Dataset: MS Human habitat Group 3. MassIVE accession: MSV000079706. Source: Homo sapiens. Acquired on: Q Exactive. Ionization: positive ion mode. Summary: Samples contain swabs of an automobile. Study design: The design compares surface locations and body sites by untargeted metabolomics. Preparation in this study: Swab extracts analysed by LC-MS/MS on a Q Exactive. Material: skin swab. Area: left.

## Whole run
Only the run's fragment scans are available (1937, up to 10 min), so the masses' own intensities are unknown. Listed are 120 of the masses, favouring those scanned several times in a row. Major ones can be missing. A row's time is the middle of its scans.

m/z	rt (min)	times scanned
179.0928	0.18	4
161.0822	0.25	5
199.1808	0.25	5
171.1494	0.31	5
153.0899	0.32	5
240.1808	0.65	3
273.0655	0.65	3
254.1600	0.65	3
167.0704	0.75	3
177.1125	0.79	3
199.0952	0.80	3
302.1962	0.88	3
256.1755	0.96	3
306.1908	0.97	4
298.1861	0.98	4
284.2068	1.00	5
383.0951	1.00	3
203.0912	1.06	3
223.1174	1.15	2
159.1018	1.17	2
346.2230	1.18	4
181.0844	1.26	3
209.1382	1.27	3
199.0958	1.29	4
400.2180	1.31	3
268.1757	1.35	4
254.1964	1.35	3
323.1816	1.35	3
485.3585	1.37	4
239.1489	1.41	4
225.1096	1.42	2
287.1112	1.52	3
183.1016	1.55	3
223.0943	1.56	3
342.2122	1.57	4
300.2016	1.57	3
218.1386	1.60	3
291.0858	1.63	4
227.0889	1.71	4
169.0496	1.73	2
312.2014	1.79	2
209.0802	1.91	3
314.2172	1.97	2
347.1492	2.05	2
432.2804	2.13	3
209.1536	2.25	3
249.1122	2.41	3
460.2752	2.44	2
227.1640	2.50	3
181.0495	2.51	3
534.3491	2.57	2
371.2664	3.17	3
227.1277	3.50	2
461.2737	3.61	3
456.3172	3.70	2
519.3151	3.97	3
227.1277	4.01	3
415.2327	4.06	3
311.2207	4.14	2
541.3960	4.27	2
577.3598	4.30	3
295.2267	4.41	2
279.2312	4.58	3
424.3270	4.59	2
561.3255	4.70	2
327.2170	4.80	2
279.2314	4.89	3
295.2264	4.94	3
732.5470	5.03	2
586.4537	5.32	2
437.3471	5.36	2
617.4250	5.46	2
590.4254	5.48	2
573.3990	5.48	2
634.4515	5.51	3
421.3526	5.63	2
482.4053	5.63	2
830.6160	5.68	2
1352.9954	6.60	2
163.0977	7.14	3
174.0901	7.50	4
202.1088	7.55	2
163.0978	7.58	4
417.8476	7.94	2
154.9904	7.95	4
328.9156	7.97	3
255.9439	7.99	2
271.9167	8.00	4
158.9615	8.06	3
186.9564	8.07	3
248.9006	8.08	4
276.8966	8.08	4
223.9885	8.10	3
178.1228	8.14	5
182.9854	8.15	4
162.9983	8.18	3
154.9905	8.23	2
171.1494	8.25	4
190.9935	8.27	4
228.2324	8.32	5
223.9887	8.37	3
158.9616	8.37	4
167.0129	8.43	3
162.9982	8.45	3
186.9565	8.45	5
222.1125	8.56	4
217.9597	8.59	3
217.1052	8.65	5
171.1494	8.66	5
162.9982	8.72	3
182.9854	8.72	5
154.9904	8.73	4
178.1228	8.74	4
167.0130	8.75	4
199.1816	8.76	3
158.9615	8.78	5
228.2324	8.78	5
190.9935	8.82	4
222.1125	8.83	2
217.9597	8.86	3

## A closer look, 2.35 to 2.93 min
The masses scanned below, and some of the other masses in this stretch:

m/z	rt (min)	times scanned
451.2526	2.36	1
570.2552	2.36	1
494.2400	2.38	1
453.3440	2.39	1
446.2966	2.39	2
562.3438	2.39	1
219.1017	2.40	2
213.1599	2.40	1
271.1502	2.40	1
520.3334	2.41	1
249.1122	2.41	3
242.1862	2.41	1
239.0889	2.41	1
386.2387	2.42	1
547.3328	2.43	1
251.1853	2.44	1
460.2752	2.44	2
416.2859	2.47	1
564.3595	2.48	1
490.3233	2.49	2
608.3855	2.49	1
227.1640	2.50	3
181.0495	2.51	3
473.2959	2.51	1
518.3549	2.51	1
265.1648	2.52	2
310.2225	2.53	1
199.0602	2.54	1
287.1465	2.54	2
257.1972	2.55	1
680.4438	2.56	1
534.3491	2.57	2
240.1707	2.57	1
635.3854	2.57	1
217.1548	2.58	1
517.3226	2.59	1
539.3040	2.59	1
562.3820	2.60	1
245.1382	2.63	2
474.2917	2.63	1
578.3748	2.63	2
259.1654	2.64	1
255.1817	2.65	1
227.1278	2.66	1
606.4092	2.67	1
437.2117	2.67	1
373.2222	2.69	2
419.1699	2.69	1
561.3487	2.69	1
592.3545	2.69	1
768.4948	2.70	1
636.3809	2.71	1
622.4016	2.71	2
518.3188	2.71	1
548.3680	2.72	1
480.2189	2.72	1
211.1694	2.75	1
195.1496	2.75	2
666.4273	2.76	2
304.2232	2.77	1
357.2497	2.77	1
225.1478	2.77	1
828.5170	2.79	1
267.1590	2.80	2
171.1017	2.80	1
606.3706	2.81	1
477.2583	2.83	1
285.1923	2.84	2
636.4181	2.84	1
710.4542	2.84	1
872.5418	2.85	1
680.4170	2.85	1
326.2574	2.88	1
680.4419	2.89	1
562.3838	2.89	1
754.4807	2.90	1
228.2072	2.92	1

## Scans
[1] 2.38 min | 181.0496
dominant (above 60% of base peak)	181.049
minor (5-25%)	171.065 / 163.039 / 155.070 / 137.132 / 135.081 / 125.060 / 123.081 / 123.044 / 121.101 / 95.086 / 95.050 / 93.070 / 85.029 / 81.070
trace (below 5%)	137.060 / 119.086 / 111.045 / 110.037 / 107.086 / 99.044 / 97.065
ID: Composition C9H9O4+; not identified further. Possibly formed in the source. Estimated probability 1.00.
Assigned peaks: 81.070 = C6H9+ (loss of C3O4); 85.029 = C4H5O2+ (loss of C5H4O2); 93.070 = C7H9+ (loss of C2O4); 95.050 = C6H7O+ (loss of C3H2O3); 97.065 = C6H9O+ (loss of C3O3); 99.044 = C5H7O2+ (loss of C4H2O2); 110.037 = C6H6O2+•; 111.045 = C6H7O2+ (loss of C3H2O2); 123.044 = C7H7O2+ (loss of C2H2O2); 125.060 = C7H9O2+ (loss of C2O2); 137.060 = C8H9O2+ (loss of CO2); 163.039 = C9H7O3+ (loss of H2O); 181.049 = precursor

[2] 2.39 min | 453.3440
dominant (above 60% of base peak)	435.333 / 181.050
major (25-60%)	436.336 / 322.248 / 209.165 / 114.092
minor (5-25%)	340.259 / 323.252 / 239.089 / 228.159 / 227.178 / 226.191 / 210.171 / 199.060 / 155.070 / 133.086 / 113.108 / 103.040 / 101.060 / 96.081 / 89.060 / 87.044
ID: By mass alone: 114.092 C6H12NO+, 113.108 C6H13N2+, 101.060 C5H9O2+, 96.081 C6H10N+, 89.060 C4H9O2+, 87.044 C4H7O2+.

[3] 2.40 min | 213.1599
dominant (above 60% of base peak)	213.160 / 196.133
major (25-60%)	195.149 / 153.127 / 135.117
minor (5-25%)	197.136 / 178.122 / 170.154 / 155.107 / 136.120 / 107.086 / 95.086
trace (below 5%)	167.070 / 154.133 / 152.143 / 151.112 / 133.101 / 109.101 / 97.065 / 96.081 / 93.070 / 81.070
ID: Composition C11H21N2O2+; not identified further. Estimated probability 0.93.
Assigned peaks: 93.070 = C7H9+; 95.086 = C7H11+; 96.081 = C6H10N+; 107.086 = C8H11+; 135.117 = C10H15+ (loss of CH6N2O2); 152.143 = C10H18N+ (loss of CH3NO2); 153.127 = C10H17O+ (loss of CH4N2O); 155.107 = C9H15O2+ (loss of C2H6N2); 170.154 = C10H20NO+ (loss of HNCO); 178.122 = C11H16NO+ (loss of H2O + NH3); 195.149 = C11H19N2O+ (loss of H2O); 196.133 = C11H18NO2+ (loss of NH3); 213.160 = precursor

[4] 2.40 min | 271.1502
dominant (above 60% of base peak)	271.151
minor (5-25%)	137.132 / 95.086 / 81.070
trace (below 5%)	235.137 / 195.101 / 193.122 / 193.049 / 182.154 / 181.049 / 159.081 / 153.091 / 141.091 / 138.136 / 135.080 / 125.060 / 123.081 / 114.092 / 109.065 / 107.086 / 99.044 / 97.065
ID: By mass alone: 107.086 C8H11+, 95.086 C7H11+, 81.070 C6H9+.

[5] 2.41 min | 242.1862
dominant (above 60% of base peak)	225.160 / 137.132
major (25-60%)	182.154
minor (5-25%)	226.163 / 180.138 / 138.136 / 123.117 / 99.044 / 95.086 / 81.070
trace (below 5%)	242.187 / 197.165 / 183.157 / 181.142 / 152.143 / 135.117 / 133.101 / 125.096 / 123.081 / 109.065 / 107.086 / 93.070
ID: Ion C12H24N3O2+, likely [M+NH4]+ of C12H20N2O2; structure open. Estimated probability 0.88.
Assigned peaks: 81.070 = C6H9+; 95.086 = C7H11+; 99.044 = C5H7O2+; 107.086 = C8H11+; 123.117 = C9H15+; 135.117 = C10H15+; 137.132 = C10H17+; 180.138 = C11H18NO+ (loss of CH6N2O); 182.154 = C11H20NO+ (loss of CH4N2O); 225.160 = C12H21N2O2+ (loss of NH3); 242.187 = precursor
Candidates, with the chance of each: 46% N-[(5-isocyanato-1,3,3-trimethylcyclohexyl)methyl]formamide, CC1(C)CC(N=C=O)CC(C)(CNC=O)C1 as [M+NH4]+; 5% CC1(C)CC(NC=O)CC(C)(CNC(N)=O)C1 as [M+H]+; 49% something else

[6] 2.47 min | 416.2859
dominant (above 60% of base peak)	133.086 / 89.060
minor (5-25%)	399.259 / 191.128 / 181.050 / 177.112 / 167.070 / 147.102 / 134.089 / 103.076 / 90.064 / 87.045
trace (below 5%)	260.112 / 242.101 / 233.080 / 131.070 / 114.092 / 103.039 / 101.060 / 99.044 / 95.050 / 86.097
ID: Ion C18H42NO9+, likely [M+NH4]+ of C18H38O9; structure open. Estimated probability 0.96.
Assigned peaks: 87.045 = C4H7O2+; 89.060 = C4H9O2+; 101.060 = C5H9O2+; 103.039 = C4H7O3+; 103.076 = C5H11O2+; 147.102 = C7H15O3+; 167.070 = C9H11O3+; 181.050 = C9H9O4+; 191.128 = C9H19O4+; 399.259 = C18H39O9+ (loss of NH3)
Candidates for C18H38O9 [M+NH4]+, with the chance of each: 13% CC(O)COC(C)COCCOCCOCCOCCOCCOCCO (in silico); 5% COCCOCCOCCOCCOCCOCCOCCOCCCO; 5% COCCOCCOCCOCCOCCOCCOCCOCCOC; 3% CC(CO)OCC(C)OCCOCCOCCOCCOCCOCCO (in silico); 74% something else

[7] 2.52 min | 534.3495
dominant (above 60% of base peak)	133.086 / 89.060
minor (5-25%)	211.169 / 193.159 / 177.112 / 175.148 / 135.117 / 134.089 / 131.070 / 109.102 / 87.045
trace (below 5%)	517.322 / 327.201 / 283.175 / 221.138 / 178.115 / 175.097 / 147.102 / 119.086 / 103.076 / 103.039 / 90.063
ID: Ion C23H52NO12+, likely [M+NH4]+ of C23H48O12; structure open. Estimated probability 0.81. Likely class: Organooxygen compounds.
Assigned peaks: 87.045 = C4H7O2+; 89.060 = C4H9O2+; 109.102 = C8H13+; 119.086 = C9H11+; 131.070 = C6H11O3+; 135.117 = C10H15+; 175.148 = C13H19+; 193.159 = C13H21O+; 211.169 = C13H23O2+; 517.322 = C23H49O12+ (loss of NH3)
Candidates for C23H48O12 [M+NH4]+, with the chance of each: 13% COCCOCCOCCOCCOCCOCCOCCOCCOCCOCCOCCO; 4% CC(O)COCCOCCOCCOCCOCCOCCOCCOCCOCCOCCO; 83% something else

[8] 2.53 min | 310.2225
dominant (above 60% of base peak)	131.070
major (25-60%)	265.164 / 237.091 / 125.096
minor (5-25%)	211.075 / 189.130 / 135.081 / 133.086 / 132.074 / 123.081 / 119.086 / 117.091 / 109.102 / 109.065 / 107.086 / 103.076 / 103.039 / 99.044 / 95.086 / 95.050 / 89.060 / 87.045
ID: Ion C14H32NO6+, likely [M+NH4]+ of C14H28O6; structure open. Estimated probability 0.97.
Assigned peaks: 87.045 = C4H7O2+; 89.060 = C4H9O2+; 95.050 = C6H7O+; 95.086 = C7H11+; 99.044 = C5H7O2+; 103.039 = C4H7O3+; 103.076 = C5H11O2+; 107.086 = C8H11+; 109.065 = C7H9O+; 109.102 = C8H13+; 117.091 = C6H13O2+; 119.086 = C9H11+; 123.081 = C8H11O+; 125.096 = C8H13O+; 131.070 = C6H11O3+; 135.081 = C9H11O+; 265.164 = C12H25O6+ (loss of C2H7N)

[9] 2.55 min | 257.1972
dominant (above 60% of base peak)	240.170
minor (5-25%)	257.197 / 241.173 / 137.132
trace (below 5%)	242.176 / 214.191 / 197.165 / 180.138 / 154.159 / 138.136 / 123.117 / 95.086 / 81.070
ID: Tentatively [3-[(carbamoylamino)methyl]-3,5,5-trimethylcyclohexyl]urea, CC1(C)CC(NC(N)=O)CC(C)(CNC(N)=O)C1 (C12H24N4O2, [M+H]+). Estimated probability 0.68.
Assigned peaks: 137.132 = C10H17+; 240.170 = C12H22N3O2+ (loss of NH3); 257.197 = precursor
Candidates for C12H24N4O2 [M+H]+, with the chance of each: 68% [3-[(carbamoylamino)methyl]-3,5,5-trimethylcyclohexyl]urea, CC1(C)CC(NC(N)=O)CC(C)(CNC(N)=O)C1; 32% something else

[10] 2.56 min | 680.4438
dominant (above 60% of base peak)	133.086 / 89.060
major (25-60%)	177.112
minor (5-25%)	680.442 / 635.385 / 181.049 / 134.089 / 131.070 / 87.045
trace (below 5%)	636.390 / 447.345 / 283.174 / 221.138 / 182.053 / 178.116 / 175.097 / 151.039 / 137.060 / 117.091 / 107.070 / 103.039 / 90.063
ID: Ion C30H66NO15+, likely [M+NH4]+ of C30H62O15; structure open. Estimated probability 0.86.
Assigned peaks: 87.045 = C4H7O2+; 89.060 = C4H9O2+; 131.070 = C6H11O3+; 181.049 = C9H9O4+; 221.138 = C10H21O5+; 635.385 = C28H59O15+ (loss of C2H7N); 680.442 = precursor
Candidates for C30H62O15 [M+NH4]+, with the chance of each: 43% CCOCCOCCOCCOCCOCCOCCOCCOCCOCCOCCOCCOCCOCCOCCO; 17% OCCOCCOCCOCCOCCOCCOCCCCOCCOCCOCCOCCOCCOCCOCCO; 40% something else

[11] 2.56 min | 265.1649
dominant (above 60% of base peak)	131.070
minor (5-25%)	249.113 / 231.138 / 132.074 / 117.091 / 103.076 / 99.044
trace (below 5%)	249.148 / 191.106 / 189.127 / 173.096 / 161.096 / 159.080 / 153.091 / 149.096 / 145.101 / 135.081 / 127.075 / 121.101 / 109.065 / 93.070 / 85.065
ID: Ion formula probably C12H25O6+. Estimated probability 0.61.
Assigned peaks: 85.065 = C5H9O+; 99.044 = C5H7O2+; 103.076 = C5H11O2+; 109.065 = C7H9O+; 117.091 = C6H13O2+; 131.070 = C6H11O3+
Candidates for C12H24O6 [M+H]+, with the chance of each: 9% CC(O)COC(C)COC(C)COC(C)C(=O)O (in silico); 7% 2-[2-(2-hydroxypropoxy)propoxy]propyl 2-hydroxypropanoate, CC(O)COC(C)COC(C)COC(=O)C(C)O; 3% 18-Crown-6, C1COCCOCCOCCOCCOCCO1; 81% something else

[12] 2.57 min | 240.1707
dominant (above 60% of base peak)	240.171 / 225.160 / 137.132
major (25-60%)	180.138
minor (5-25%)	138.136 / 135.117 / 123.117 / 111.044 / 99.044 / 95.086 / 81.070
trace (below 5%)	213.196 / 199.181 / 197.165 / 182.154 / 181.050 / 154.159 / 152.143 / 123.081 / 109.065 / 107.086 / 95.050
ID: Comes out with scan 9, and together they fit one molecule, C12H24N4O2, as [M+H]+ there and [M+H-NH3]+ here. That would make the ion C12H22N3O2+.
Assigned peaks: 81.070 = C6H9+; 95.050 = C6H7O+; 95.086 = C7H11+; 99.044 = C5H7O2+; 107.086 = C8H11+; 109.065 = C7H9O+; 111.044 = C6H7O2+; 123.081 = C8H11O+; 123.117 = C9H15+; 135.117 = C10H15+; 137.132 = C10H17+; 152.143 = C10H18N+ (loss of C2H4N2O2); 154.159 = C10H20N+ (loss of C2H2N2O2); 180.138 = C11H18NO+ (loss of CH4N2O); 182.154 = C11H20NO+ (loss of CH2N2O); 197.165 = C11H21N2O+ (loss of HNCO); 240.171 = precursor

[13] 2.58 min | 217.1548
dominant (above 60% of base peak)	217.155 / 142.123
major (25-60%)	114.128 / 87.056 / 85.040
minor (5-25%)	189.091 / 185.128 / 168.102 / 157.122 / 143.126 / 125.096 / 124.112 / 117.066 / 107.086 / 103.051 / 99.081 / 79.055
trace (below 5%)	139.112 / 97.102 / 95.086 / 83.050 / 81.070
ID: Ion formula probably C10H21N2O3+. Estimated probability 0.81.
Assigned peaks: 79.055 = C6H7+; 81.070 = C6H9+; 83.050 = C5H7O+; 85.040 = C3H5N2O+; 87.056 = C3H7N2O+; 95.086 = C7H11+; 97.102 = C7H13+; 99.081 = C6H11O+; 103.051 = C3H7N2O2+; 107.086 = C8H11+; 114.128 = C7H16N+; 117.066 = C4H9N2O2+; 124.112 = C8H14N+ (loss of C2H7NO3); 125.096 = C8H13O+ (loss of C2H8N2O2); 139.112 = C9H15O+ (loss of CH6N2O2); 142.123 = C8H16NO+ (loss of C2H5NO2); 157.122 = C9H17O2+ (loss of CH4N2O); 168.102 = C9H14NO2+; 185.128 = C9H17N2O2+ (loss of CH4O); 217.155 = precursor

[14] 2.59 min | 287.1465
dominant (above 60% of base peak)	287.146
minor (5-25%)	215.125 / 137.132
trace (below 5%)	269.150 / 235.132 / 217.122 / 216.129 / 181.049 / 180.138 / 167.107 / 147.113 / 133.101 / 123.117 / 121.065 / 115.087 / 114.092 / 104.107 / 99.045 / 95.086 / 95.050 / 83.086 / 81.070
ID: Ion C12H24NaO6+, likely [M+Na]+ of C12H24O6; structure open. A better scan would help confirm this. Estimated probability 0.90.
Assigned peaks: 81.070 = C6H9+; 83.086 = C6H11+; 95.050 = C6H7O+; 95.086 = C7H11+; 99.045 = C5H7O2+; 121.065 = C8H9O+; 123.117 = C9H15+; 137.132 = C10H17+; 167.107 = C10H15O2+; 215.125 = C9H20NaO4+ (loss of C3H4O2); 287.146 = precursor
Candidates for C12H24O6 [M+Na]+, with the chance of each: 12% 3-[2-[2-(2-propoxyethoxy)ethoxy]ethoxy]propanoic acid, CCCOCCOCCOCCOCCC(=O)O; 88% something else

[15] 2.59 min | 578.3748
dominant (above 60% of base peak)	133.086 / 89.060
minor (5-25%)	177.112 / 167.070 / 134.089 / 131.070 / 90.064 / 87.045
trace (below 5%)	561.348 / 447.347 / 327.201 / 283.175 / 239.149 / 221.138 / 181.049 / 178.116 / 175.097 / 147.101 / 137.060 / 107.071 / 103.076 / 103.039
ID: Ion C25H56NO13+, likely [M+NH4]+ of C25H52O13; structure open. Estimated probability 1.00.
Assigned peaks: 87.045 = C4H7O2+; 89.060 = C4H9O2+; 131.070 = C6H11O3+; 167.070 = C9H11O3+

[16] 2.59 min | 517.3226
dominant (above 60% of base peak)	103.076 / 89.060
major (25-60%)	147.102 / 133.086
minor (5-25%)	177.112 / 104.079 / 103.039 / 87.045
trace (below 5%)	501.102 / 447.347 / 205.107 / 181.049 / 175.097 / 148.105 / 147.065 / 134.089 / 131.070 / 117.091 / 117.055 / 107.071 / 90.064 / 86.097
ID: Appears at about the same time as scan 7, and the two masses fit one molecule, C23H48O12, as [M+NH4]+ there and [M+H]+ here. Tentatively COCCOCCOCCOCCOCCOCCOCCOCCOCCOCCOCCO (C23H48O12, [M+H]+). Estimated probability 0.69. Likely class: Organooxygen compounds.
Assigned peaks: 87.045 = C4H7O2+; 89.060 = C4H9O2+; 103.039 = C4H7O3+; 103.076 = C5H11O2+; 117.055 = C5H9O3+; 131.070 = C6H11O3+; 147.102 = C7H15O3+
Candidates for C23H48O12 [M+H]+, with the chance of each: 69% COCCOCCOCCOCCOCCOCCOCCOCCOCCOCCOCCO; 31% something else

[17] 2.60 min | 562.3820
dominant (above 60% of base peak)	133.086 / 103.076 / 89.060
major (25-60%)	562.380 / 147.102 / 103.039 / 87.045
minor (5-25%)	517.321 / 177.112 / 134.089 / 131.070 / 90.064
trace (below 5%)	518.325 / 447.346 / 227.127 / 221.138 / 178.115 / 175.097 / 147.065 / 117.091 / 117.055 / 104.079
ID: Ion C25H56NO12+, likely [M+NH4]+ of C25H52O12; structure open. Estimated probability 0.93.
Assigned peaks: 87.045 = C4H7O2+; 89.060 = C4H9O2+; 103.039 = C4H7O3+; 103.076 = C5H11O2+; 131.070 = C6H11O3+; 147.065 = C6H11O4+; 147.102 = C7H15O3+; 517.321 = C23H49O12+ (loss of C2H7N); 562.380 = precursor
Candidates for C25H52O12 [M+NH4]+, with the chance of each: 6% CC(C)OCCOCCOCCOCCOCCOCCOCCOCCOCCOCCOCCO; 5% CCOCCOCCOCCOCCOCCOCCOCCOCCOCCOCCOCCOC; 4% CC(COCCOCCOCCOCCOCCO)OCC(C)OCC(C)OCCOCCOCCO (in silico); 85% something else

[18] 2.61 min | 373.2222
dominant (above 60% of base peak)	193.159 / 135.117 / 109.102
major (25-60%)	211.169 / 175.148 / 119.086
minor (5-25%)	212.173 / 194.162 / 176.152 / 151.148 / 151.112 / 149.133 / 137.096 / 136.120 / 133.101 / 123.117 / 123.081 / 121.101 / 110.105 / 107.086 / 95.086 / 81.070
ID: Ion C19H33O7+, likely [M+H]+ of C19H32O7; structure open. Estimated probability 0.98.
Assigned peaks: 81.070 = C6H9+; 95.086 = C7H11+; 107.086 = C8H11+; 109.102 = C8H13+; 119.086 = C9H11+; 121.101 = C9H13+; 123.081 = C8H11O+; 123.117 = C9H15+; 135.117 = C10H15+; 137.096 = C9H13O+; 149.133 = C11H17+; 151.112 = C10H15O+; 151.148 = C11H19+; 175.148 = C13H19+; 193.159 = C13H21O+; 211.169 = C13H23O2+
Candidates for C19H32O7 [M+H]+, with the chance of each: 12% CC1=CC(=O)CC(C)(C)C1CCC(C)OC1OC(CO)C(O)C(O)C1O; 88% something else

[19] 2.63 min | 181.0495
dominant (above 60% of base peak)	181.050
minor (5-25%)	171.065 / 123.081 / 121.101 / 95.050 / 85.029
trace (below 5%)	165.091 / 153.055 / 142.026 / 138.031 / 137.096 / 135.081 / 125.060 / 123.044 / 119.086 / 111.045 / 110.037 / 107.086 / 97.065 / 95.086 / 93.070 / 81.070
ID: Tentatively Syringic acid, COc1cc(C(=O)O)cc(OC)c1O (C9H10O5, [M+H-H2O]+).

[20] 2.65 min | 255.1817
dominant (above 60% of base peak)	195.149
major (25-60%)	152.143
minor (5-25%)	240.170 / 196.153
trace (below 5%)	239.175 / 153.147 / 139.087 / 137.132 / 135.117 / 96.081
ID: Formula candidates: C12H23N4O2+, score 0.61. Assuming C12H23N4O2+: fragments: 195.149 C11H19N2O+, 152.143 C10H18N+.

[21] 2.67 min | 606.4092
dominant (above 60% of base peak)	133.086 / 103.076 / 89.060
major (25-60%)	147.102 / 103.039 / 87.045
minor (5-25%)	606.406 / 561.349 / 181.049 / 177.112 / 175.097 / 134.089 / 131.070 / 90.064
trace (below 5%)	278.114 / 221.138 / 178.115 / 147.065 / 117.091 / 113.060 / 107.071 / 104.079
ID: Ion C27H60NO13+, likely [M+NH4]+ of C27H56O13; structure open. Estimated probability 0.94. Likely class: Organooxygen compounds.
Assigned peaks: 87.045 = C4H7O2+; 89.060 = C4H9O2+; 103.039 = C4H7O3+; 103.076 = C5H11O2+; 131.070 = C6H11O3+; 147.102 = C7H15O3+; 175.097 = C8H15O4+; 181.049 = C9H9O4+; 221.138 = C10H21O5+; 561.349 = C25H53O13+ (loss of C2H7N); 606.406 = precursor

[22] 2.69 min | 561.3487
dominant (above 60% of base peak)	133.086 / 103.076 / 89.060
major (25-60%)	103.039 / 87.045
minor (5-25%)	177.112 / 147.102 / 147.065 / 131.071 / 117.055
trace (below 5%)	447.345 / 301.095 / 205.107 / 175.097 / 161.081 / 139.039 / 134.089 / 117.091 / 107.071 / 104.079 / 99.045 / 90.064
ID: Elutes with scan 15, and the two masses fit one molecule, C25H52O13, as [M+NH4]+ there and [M+H]+ here. Tentatively COCCOCCOCCOCCOCCOCCOCCOCCOCCOCCOCCOCCO (C25H52O13, [M+H]+). Estimated probability 0.61. Likely class: Organooxygen compounds.
Assigned peaks: 87.045 = C4H7O2+; 89.060 = C4H9O2+; 103.039 = C4H7O3+; 103.076 = C5H11O2+; 117.055 = C5H9O3+; 117.091 = C6H13O2+; 131.071 = C6H11O3+; 147.065 = C6H11O4+; 147.102 = C7H15O3+
Candidates for C25H52O13 [M+H]+, with the chance of each: 61% COCCOCCOCCOCCOCCOCCOCCOCCOCCOCCOCCOCCO; 39% something else

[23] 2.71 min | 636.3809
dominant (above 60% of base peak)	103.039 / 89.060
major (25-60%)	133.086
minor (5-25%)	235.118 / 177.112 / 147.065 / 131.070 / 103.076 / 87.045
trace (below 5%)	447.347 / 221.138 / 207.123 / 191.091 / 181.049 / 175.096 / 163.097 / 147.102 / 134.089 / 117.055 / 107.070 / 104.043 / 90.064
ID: Ion C27H58NO15+, likely [M+NH4]+ of C27H54O15; structure open. Estimated probability 1.00.
Assigned peaks: 87.045 = C4H7O2+; 89.060 = C4H9O2+; 103.039 = C4H7O3+; 103.076 = C5H11O2+; 131.070 = C6H11O3+; 147.065 = C6H11O4+; 191.091 = C8H15O5+; 235.118 = C10H19O6+
Candidates for C27H54O15 [M+NH4]+, with the chance of each: 43% COC(=O)COCCOCCOCCOCCOCCOCCOCCOCCOCCOCCOCCOCCO; 13% O=C(O)CCOCCOCCOCCOCCOCCOCCOCCOCCOCCOCCOCCOCCO; 44% something else

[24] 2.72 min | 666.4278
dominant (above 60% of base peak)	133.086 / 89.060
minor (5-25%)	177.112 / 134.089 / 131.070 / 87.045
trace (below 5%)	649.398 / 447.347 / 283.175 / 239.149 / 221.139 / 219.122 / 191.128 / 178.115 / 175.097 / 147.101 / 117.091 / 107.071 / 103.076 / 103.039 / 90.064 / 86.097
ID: Ion C29H64NO15+, likely [M+NH4]+ of C29H60O15; structure open. Estimated probability 0.83. Likely class: Organooxygen compounds.
Assigned peaks: 87.045 = C4H7O2+; 89.060 = C4H9O2+; 103.039 = C4H7O3+; 131.070 = C6H11O3+
Candidates for C29H60O15 [M+NH4]+, with the chance of each: 16% COCCOCCOCCOCCOCCOCCOCCOCCOCCOCCOCCOCCOCCOCCO; 6% OCCOCCOCCOCCOCCOCCOCCCOCCOCCOCCOCCOCCOCCOCCO (in silico); 78% something else

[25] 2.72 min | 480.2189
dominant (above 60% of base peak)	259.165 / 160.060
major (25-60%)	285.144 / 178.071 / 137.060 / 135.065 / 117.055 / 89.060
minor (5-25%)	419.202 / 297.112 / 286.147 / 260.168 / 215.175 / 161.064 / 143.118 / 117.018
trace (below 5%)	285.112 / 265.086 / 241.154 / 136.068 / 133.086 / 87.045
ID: By mass alone: 143.118 C7H15N2O+, 117.055 C5H9O3+, 117.018 C4H5O4+, 89.060 C4H9O2+.

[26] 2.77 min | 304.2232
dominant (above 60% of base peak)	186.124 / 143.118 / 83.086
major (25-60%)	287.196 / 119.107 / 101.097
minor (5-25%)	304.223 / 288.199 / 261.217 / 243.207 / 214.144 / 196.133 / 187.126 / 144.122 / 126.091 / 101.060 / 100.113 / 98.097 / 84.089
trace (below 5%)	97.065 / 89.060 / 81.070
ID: Ion C14H30N3O4+, likely [M+H]+ of C14H29N3O4; structure open. Estimated probability 0.88.
Assigned peaks: 81.070 = C6H9+; 83.086 = C6H11+; 97.065 = C6H9O+; 98.097 = C6H12N+; 100.113 = C6H14N+; 101.060 = C5H9O2+; 101.097 = C6H13O+; 119.107 = C6H15O2+; 126.091 = C7H12NO+; 143.118 = C7H15N2O+; 186.124 = C8H16N3O2+; 196.133 = C11H18NO2+; 214.144 = C11H20NO3+ (loss of C3H10N2O); 243.207 = C13H27N2O2+ (loss of CH3NO2); 261.217 = C13H29N2O3+ (loss of HNCO); 287.196 = C14H27N2O4+ (loss of NH3); 304.223 = precursor

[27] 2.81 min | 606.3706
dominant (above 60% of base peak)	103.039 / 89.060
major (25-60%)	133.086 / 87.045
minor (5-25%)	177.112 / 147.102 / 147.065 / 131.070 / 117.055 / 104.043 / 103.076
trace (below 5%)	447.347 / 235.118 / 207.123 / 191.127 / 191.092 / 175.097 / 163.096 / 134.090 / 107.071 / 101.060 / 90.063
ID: Ion C26H56NO14+, likely [M+NH4]+ of C26H52O14; structure open. Estimated probability 0.97.
Assigned peaks: 87.045 = C4H7O2+; 89.060 = C4H9O2+; 103.039 = C4H7O3+; 103.076 = C5H11O2+; 117.055 = C5H9O3+; 131.070 = C6H11O3+; 147.065 = C6H11O4+; 147.102 = C7H15O3+; 191.092 = C8H15O5+; 191.127 = C9H19O4+
Candidates for C26H52O14 [M+NH4]+, with the chance of each: 11% CCOC(=O)COCCOCCOCCOCCOCCOCCOCCOCCOCCOCCOCCO (in silico); 6% COC(=O)CCOCCOCCOCCOCCOCCOCCOCCOCCOCCOCCOCCO; 83% something else

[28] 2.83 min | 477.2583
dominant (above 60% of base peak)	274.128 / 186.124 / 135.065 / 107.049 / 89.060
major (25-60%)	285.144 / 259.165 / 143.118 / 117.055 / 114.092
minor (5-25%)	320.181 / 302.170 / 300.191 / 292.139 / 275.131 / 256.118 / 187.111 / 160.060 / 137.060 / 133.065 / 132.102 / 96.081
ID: By mass alone: 143.118 C7H15N2O+, 132.102 C6H14NO2+, 117.055 C5H9O3+, 114.092 C6H12NO+, 107.049 C7H7O+, 96.081 C6H10N+, 89.060 C4H9O2+.

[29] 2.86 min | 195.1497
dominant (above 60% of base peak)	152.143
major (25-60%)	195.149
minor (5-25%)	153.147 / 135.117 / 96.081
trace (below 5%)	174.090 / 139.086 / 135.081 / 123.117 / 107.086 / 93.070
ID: Formula candidates: C11H19N2O+, score 0.81. If right, neutral C11H18N2O, [M+H]+. Assuming C11H19N2O+: fragment formulas: 152.143 C10H18N+, 135.117 C10H15+, 96.081 C6H10N+. Mass differences fit HNCO to 152.143.

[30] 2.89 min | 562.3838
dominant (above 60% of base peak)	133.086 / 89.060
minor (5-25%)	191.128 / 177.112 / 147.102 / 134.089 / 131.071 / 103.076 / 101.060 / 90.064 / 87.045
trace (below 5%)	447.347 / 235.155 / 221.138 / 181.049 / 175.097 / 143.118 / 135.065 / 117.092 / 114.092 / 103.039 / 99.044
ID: By mass alone: 147.102 C7H15O3+, 131.071 C6H11O3+, 103.076 C5H11O2+, 101.060 C5H9O2+, 89.060 C4H9O2+, 87.045 C4H7O2+.

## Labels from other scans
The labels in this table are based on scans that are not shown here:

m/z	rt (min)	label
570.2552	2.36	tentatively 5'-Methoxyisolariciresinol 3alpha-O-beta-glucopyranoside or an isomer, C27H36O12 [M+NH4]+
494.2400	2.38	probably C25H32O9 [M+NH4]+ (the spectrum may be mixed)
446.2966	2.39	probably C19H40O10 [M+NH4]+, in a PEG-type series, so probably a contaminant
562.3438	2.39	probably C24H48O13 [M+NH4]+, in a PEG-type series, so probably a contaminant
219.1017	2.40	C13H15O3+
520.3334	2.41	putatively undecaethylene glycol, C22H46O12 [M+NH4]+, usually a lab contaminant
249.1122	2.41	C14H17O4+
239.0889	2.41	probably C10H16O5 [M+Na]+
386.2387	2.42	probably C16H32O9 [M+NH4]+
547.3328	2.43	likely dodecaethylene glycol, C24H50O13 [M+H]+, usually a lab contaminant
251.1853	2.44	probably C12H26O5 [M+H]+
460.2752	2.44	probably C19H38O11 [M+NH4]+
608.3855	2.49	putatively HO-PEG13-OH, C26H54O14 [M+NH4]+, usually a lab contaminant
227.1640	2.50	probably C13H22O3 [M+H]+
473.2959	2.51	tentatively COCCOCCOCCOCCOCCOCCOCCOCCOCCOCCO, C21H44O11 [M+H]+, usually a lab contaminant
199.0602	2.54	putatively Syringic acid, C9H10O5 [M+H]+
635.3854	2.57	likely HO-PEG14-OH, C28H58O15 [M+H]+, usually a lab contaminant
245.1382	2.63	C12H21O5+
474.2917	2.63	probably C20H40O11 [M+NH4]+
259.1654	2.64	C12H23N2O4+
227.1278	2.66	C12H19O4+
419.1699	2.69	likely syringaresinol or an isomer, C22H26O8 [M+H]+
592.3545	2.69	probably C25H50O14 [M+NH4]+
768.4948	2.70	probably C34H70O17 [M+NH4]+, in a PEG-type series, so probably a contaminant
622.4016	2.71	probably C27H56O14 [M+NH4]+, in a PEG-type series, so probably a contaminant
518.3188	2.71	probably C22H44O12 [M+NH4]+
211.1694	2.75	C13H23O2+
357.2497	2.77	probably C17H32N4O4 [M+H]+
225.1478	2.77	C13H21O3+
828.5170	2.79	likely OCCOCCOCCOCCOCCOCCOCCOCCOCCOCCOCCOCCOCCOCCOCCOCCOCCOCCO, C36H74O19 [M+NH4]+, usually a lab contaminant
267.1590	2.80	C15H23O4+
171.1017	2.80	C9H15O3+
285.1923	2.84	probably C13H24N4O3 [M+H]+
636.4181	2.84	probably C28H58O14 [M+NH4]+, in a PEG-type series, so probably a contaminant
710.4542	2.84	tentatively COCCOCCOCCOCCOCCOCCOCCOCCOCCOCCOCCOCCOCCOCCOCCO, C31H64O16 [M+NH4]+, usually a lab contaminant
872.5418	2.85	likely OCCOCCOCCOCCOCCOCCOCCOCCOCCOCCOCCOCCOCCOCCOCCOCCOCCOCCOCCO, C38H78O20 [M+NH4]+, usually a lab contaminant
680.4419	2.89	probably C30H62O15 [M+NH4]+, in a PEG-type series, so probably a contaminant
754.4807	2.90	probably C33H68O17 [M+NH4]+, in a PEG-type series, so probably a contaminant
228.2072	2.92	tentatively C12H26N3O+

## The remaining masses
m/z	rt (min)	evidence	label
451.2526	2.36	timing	probably [M+Na]+ of the molecule that gives 446.2966 (C19H40O10), in a PEG-type series, so probably a contaminant
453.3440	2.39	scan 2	unknown
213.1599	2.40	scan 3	C11H21N2O2+
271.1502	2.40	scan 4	unknown
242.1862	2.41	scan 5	probably C12H20N2O2 [M+NH4]+
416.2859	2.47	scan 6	probably C18H38O9 [M+NH4]+
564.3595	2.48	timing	probably [M+NH4]+ of the molecule that gives 547.3328 (likely dodecaethylene glycol), usually a lab contaminant
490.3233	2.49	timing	probably [M+NH4]+ of the molecule that gives 473.2959 (tentatively COCCOCCOCCOCCOCCOCCOCCOCCOCCOCCO), usually a lab contaminant
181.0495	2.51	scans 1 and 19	tentatively Syringic acid, C9H10O5 [M+H-H2O]+
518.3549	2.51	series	probably an ethoxylated polymer, one of a series with steps of C2H4O
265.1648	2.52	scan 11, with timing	probably [M+H]+ of the molecule that gives 287.1465 (C12H24O6)
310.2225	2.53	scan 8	probably C14H28O6 [M+NH4]+
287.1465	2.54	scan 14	probably C12H24O6 [M+Na]+
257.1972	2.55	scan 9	tentatively [3-[(carbamoylamino)methyl]-3,5,5-trimethylcyclohexyl]urea, C12H24N4O2 [M+H]+
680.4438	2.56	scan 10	probably C30H62O15 [M+NH4]+, in a PEG-type series, so probably a contaminant
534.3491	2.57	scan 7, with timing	probably [M+NH4]+ of the molecule that gives 517.3226 (tentatively COCCOCCOCCOCCOCCOCCOCCOCCOCCOCCOCCO), usually a lab contaminant
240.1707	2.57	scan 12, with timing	probably [M+H-NH3]+ of the molecule that gives 257.1972 (C12H24N4O2)
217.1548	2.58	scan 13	tentatively C10H21N2O3+
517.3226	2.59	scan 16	tentatively COCCOCCOCCOCCOCCOCCOCCOCCOCCOCCOCCO, C23H48O12 [M+H]+, usually a lab contaminant
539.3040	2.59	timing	probably [M+Na]+ of the molecule that gives 517.3226 (tentatively COCCOCCOCCOCCOCCOCCOCCOCCOCCOCCOCCO), usually a lab contaminant
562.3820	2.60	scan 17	probably C25H52O12 [M+NH4]+, in a PEG-type series, so probably a contaminant
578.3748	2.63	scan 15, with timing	probably [M+NH4]+ of the molecule that gives 561.3487 (tentatively COCCOCCOCCOCCOCCOCCOCCOCCOCCOCCOCCOCCO), usually a lab contaminant
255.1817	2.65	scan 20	unknown
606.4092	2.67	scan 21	probably C27H56O13 [M+NH4]+, in a PEG-type series, so probably a contaminant
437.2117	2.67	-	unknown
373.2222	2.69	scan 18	probably C19H32O7 [M+H]+
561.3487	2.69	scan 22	tentatively COCCOCCOCCOCCOCCOCCOCCOCCOCCOCCOCCOCCO, C25H52O13 [M+H]+, usually a lab contaminant
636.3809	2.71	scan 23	probably C27H54O15 [M+NH4]+
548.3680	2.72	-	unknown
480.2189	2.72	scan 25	unknown
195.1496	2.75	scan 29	unknown
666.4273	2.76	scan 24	probably C29H60O15 [M+NH4]+, in a PEG-type series, so probably a contaminant
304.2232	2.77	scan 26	probably C14H29N3O4 [M+H]+
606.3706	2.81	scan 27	probably C26H52O14 [M+NH4]+
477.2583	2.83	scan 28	unknown
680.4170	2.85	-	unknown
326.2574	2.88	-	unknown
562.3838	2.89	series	probably an ethoxylated polymer, one of a series with steps of C2H4O

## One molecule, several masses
- At 2.39 min, 2 masses probably come from one molecule, C19H40O10, in a PEG-type series, so probably a contaminant: 446.2966 [M+NH4]+ and 451.2526 [M+Na]+.
- At 2.43 min, 2 masses probably come from one molecule, likely dodecaethylene glycol (C24H50O13), usually a lab contaminant: 547.3328 [M+H]+ and 564.3595 [M+NH4]+.
- At 2.51 min, 2 masses probably come from one molecule, tentatively COCCOCCOCCOCCOCCOCCOCCOCCOCCOCCO (C21H44O11), usually a lab contaminant: 473.2959 [M+H]+ and 490.3233 [M+NH4]+.
- At 2.54 min, 2 masses probably come from one molecule, C12H24O6: 287.1465 [M+Na]+ and 265.1648 [M+H]+.
- At 2.55 min, 2 masses probably come from one molecule, tentatively [3-[(carbamoylamino)methyl]-3,5,5-trimethylcyclohexyl]urea (C12H24N4O2): 257.1972 [M+H]+ and 240.1707 [M+H-NH3]+.
- At 2.59 min, 3 masses probably come from one molecule, tentatively COCCOCCOCCOCCOCCOCCOCCOCCOCCOCCOCCO (C23H48O12), usually a lab contaminant: 517.3226 [M+H]+, 539.3040 [M+Na]+ and 534.3491 [M+NH4]+.
- At 2.69 min, 2 masses probably come from one molecule, tentatively COCCOCCOCCOCCOCCOCCOCCOCCOCCOCCOCCOCCO (C25H52O13), usually a lab contaminant: 561.3487 [M+H]+ and 578.3748 [M+NH4]+.